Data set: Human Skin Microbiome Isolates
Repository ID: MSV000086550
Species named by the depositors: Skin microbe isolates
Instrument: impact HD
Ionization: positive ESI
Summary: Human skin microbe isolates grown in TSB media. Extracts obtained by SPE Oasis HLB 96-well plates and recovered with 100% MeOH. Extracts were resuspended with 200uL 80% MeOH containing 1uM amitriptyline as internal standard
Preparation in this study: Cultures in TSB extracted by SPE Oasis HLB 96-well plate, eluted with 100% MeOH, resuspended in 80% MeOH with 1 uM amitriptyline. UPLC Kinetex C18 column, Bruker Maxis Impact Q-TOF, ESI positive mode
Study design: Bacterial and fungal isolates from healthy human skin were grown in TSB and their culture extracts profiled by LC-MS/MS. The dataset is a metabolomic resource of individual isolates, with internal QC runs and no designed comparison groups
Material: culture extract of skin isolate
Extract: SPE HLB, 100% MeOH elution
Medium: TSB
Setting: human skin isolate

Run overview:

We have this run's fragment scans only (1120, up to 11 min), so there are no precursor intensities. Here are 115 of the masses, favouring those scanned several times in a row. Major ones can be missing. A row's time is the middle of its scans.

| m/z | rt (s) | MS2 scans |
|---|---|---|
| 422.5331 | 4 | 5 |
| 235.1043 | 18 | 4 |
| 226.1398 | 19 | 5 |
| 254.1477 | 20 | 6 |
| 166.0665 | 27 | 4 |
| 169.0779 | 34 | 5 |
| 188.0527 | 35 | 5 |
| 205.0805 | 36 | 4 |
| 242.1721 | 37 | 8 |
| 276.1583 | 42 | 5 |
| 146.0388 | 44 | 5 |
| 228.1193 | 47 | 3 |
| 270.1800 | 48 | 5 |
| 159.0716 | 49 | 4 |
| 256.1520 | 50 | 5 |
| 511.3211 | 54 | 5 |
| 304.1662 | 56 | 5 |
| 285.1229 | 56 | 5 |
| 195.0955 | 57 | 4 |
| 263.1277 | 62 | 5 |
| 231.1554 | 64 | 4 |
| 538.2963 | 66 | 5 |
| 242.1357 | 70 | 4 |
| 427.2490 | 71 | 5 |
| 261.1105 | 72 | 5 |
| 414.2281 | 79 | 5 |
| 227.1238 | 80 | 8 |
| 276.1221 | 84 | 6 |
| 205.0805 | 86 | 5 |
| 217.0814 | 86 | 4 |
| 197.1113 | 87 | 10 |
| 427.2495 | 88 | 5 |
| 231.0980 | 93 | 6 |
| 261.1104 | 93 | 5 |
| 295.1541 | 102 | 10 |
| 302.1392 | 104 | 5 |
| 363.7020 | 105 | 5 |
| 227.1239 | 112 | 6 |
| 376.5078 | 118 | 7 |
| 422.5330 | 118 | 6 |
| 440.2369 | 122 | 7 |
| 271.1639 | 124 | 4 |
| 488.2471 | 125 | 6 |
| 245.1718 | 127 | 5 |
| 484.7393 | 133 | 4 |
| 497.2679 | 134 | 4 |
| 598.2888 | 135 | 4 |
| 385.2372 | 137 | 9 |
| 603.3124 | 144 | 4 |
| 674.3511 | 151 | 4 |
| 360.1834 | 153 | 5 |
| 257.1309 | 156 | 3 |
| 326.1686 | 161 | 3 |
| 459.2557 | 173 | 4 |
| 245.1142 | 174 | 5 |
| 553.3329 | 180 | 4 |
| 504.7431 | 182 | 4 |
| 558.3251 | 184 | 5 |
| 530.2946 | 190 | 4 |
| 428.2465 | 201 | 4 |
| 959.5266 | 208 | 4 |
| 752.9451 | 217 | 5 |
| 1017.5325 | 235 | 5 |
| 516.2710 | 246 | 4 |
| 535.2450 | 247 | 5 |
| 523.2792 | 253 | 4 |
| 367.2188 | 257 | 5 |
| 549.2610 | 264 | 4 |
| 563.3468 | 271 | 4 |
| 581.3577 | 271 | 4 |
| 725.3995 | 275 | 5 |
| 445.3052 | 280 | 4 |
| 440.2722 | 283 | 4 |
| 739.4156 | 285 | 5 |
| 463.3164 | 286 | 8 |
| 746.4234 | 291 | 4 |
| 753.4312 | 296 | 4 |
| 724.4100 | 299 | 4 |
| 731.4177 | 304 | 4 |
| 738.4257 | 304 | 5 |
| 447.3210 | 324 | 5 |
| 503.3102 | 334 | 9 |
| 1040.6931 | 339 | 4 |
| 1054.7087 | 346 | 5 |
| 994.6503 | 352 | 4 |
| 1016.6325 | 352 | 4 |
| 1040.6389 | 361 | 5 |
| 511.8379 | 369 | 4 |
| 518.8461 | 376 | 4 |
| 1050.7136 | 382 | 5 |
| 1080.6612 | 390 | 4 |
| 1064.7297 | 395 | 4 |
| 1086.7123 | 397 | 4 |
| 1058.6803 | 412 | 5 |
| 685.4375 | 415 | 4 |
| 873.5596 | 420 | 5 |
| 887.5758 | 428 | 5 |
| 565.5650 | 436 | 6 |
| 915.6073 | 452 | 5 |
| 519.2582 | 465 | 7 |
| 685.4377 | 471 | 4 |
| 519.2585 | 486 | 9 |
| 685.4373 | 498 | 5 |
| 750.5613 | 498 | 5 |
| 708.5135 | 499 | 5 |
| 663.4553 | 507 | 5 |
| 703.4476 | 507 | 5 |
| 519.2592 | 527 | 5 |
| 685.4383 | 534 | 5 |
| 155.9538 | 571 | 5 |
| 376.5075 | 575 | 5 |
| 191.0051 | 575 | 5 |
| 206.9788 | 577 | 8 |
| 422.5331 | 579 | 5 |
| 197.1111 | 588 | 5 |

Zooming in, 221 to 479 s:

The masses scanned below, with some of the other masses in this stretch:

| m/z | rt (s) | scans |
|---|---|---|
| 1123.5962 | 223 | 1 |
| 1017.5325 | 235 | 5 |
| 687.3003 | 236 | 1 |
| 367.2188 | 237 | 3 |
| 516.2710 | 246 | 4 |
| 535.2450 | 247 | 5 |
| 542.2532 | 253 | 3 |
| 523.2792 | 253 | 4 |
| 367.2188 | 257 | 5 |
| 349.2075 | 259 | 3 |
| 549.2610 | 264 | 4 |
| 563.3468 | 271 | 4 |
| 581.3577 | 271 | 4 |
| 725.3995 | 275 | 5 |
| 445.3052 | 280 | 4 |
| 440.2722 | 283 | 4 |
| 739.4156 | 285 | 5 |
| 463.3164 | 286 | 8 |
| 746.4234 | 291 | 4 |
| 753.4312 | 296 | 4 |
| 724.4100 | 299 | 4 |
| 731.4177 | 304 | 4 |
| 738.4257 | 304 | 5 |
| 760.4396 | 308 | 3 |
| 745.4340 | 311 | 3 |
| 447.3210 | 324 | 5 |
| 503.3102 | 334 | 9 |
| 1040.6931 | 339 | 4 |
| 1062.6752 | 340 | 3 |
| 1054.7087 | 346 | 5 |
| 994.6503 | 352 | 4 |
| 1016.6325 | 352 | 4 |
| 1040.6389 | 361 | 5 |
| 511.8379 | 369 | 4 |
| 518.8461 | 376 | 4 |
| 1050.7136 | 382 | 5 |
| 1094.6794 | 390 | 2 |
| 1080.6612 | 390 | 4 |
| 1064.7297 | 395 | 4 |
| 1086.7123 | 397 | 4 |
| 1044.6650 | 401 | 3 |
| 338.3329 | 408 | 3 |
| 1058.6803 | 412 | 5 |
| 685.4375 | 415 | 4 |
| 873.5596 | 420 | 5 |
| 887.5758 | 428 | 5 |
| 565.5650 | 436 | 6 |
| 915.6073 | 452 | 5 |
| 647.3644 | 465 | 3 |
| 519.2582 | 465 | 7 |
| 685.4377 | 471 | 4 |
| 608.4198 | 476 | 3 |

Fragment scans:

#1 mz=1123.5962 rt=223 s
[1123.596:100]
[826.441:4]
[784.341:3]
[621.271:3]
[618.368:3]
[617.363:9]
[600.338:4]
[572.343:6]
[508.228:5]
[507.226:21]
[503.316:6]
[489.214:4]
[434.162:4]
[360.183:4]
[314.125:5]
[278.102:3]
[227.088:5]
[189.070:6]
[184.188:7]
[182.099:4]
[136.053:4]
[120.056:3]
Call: By mass alone: 120.056 C6H6N3+.

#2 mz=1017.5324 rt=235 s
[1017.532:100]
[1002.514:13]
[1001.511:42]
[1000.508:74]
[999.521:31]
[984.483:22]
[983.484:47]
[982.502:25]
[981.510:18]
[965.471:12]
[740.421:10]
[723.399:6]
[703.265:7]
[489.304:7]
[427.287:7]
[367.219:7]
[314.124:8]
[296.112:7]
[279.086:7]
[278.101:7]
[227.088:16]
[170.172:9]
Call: Neutral losses: H2O to 999.521, 2 H2O to 981.510.

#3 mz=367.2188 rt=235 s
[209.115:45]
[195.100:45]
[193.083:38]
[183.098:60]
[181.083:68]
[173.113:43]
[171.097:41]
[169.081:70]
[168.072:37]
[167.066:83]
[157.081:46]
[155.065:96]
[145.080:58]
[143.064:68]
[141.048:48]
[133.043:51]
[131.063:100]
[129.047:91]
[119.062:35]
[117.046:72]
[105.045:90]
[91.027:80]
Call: By mass alone: 105.045 C6H5N2+.

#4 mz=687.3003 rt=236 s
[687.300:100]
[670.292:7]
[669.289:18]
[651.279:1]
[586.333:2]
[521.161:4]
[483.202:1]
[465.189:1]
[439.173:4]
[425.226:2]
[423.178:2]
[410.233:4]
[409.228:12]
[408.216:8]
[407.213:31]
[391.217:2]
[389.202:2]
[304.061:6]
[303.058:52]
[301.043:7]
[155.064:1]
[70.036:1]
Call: Neutral losses: H2O to 669.289. Tentative formulas, best first: C37H46ClF2N2O6+, score 0.85. If right, neutral C37H45ClF2N2O6, [M+H]+. If C37H46ClF2N2O6+: assigned product ions: 669.289 C37H44ClF2N2O5+, 439.173 C26H25F2O4+.

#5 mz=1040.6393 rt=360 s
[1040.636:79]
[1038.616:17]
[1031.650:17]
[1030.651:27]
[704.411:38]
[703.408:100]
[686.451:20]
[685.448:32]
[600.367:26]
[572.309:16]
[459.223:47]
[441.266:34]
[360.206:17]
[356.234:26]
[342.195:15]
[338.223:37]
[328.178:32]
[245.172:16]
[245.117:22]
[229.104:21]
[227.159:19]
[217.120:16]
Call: Not annotated.

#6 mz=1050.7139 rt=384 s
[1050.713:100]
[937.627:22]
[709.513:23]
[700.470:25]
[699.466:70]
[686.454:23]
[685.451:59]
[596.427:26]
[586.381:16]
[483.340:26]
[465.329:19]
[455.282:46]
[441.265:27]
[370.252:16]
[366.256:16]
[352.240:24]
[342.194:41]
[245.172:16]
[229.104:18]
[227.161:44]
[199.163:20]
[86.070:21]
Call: Not annotated.

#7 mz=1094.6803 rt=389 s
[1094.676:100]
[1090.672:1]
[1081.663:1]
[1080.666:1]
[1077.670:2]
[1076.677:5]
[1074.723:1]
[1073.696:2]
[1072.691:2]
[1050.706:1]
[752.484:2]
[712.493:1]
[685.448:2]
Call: Tentative composition C58H92N7O13+. A better scan would help confirm this.

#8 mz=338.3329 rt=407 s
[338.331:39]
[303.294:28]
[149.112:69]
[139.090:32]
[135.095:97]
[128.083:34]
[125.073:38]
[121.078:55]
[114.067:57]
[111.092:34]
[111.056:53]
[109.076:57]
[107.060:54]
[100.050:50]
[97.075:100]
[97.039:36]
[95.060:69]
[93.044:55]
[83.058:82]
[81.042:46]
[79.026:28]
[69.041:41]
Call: Neutral losses: H2O + NH3 to 303.294. By mass alone: 111.092 C6H11N2+, 109.076 C6H9N2+, 107.060 C6H7N2+.

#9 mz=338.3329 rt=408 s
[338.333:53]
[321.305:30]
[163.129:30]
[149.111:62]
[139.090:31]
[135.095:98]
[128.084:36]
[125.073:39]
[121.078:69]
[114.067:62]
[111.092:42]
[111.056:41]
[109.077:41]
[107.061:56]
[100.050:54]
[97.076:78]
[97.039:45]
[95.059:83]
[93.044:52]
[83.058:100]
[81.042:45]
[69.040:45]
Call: Neutral losses: NH3 to 321.305. By mass alone: 111.092 C6H11N2+, 107.061 C6H7N2+, 100.050 C3H6N3O+, 97.076 C5H9N2+.

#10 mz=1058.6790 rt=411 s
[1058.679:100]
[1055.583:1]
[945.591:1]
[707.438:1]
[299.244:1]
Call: C53H93N7NaO13+; most likely C53H93N7O13 as [M+Na]+. No structure assigned. A better scan would help confirm this.
Peaks:
  299.244 = C15H31N4O2+
  707.438 = C39H63O11+
  1058.679 = C53H93N7NaO13+ precursor

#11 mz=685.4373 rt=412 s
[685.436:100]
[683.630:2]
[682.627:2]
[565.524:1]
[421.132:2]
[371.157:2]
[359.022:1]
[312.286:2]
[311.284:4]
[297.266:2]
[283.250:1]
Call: Composition C42H63NaO4P+; not identified further. This ion alone may not settle the call.

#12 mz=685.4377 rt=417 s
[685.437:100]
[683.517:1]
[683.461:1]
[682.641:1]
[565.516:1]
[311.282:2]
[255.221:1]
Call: Composition C42H63NaO4P+; not identified further. This ion alone may not settle the call.

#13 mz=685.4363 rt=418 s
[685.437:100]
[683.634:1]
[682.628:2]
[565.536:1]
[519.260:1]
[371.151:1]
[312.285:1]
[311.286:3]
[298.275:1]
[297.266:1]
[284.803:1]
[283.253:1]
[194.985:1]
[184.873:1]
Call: Tentative composition C42H63NaO4P+. This ion alone may not settle the call.

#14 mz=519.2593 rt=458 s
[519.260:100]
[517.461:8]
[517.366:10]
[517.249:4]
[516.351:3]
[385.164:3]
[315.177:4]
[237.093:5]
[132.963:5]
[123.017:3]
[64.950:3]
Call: Tentative composition C27H34F3N4O3+. A better scan would help confirm this.

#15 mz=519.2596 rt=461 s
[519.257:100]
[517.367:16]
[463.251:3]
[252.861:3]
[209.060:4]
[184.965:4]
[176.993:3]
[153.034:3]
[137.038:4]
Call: Tentative composition C27H34F3N4O3+. A better scan would help confirm this.

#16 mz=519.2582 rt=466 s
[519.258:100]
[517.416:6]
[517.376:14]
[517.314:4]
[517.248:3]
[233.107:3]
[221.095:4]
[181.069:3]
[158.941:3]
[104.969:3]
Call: Tentative composition C27H34F3N4O3+. A better scan would help confirm this.

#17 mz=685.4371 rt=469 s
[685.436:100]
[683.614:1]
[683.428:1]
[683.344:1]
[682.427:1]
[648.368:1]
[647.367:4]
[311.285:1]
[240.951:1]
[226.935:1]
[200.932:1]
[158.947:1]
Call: Composition C42H63NaO4P+; not identified further. This ion alone may not settle the call.

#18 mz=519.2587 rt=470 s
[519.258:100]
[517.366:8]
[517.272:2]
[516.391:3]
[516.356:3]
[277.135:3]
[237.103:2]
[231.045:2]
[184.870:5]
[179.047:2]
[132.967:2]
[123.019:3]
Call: Tentative composition C27H34F3N4O3+. A better scan would help confirm this.

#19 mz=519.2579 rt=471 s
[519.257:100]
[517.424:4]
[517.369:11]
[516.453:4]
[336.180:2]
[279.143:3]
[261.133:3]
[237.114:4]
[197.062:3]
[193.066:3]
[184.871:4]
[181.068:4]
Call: Tentative composition C27H34F3N4O3+. A better scan would help confirm this.

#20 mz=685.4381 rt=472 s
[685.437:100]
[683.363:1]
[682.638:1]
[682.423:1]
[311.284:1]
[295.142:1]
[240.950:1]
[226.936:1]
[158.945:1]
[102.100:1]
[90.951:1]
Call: Composition C42H63NaO4P+; not identified further. This ion alone may not settle the call.

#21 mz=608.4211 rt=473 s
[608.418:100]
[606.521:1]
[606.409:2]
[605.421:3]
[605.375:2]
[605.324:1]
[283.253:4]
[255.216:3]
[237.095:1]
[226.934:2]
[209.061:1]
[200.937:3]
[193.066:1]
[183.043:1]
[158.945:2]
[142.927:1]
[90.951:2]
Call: Tentative composition C31H64NO6P2+. A better scan would help confirm this.

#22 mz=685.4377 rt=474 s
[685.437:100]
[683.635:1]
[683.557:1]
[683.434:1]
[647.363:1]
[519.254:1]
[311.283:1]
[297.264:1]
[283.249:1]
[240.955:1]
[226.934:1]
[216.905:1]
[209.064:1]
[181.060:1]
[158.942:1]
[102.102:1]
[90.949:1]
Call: Composition C42H63NaO4P+; not identified further. This ion alone may not settle the call.

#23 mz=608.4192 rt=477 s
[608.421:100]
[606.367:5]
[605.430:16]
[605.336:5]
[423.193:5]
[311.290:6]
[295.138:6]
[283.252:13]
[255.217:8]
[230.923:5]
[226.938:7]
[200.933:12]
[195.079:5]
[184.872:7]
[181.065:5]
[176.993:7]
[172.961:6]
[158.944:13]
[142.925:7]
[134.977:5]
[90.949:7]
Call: Tentative composition C31H64NO6P2+. A better scan would help confirm this.

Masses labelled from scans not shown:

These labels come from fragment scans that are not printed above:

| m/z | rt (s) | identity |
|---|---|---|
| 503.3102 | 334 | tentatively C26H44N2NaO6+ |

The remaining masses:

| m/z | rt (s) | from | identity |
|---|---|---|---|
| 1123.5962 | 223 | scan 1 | unlabelled |
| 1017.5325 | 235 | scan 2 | unlabelled |
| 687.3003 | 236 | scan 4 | unlabelled |
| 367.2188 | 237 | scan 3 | unlabelled |
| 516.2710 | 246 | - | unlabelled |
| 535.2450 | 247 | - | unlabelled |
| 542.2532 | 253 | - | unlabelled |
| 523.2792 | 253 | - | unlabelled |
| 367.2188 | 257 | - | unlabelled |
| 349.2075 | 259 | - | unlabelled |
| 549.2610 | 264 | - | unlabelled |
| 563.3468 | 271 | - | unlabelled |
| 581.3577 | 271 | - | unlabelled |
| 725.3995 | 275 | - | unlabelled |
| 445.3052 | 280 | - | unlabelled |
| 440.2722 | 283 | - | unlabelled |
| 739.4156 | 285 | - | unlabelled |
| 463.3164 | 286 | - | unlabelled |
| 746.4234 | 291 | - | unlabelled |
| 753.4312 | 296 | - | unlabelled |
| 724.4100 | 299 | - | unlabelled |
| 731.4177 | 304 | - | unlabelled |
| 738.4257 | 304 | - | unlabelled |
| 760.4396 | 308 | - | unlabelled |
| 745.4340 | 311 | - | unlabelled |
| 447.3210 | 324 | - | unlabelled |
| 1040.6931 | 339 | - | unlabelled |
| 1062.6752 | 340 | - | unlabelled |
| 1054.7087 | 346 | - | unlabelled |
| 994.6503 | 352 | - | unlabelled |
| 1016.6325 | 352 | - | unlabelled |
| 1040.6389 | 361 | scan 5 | unlabelled |
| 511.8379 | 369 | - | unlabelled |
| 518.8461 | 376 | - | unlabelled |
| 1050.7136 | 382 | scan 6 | unlabelled |
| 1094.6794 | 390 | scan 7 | tentatively C58H92N7O13+ |
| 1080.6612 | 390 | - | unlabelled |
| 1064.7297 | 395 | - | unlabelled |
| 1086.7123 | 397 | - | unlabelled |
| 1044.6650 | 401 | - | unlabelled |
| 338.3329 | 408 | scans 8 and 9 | unlabelled |
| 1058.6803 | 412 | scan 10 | probably C53H93N7O13 [M+Na]+ |
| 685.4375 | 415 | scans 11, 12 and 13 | probably C42H63NaO4P+ |
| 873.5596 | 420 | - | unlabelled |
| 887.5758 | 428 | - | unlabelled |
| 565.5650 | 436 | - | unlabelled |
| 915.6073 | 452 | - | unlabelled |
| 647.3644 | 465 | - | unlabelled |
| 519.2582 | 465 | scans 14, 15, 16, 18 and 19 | tentatively C27H34F3N4O3+ |
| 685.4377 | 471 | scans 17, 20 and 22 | probably C42H63NaO4P+ |
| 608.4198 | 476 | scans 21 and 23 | tentatively C31H64NO6P2+ |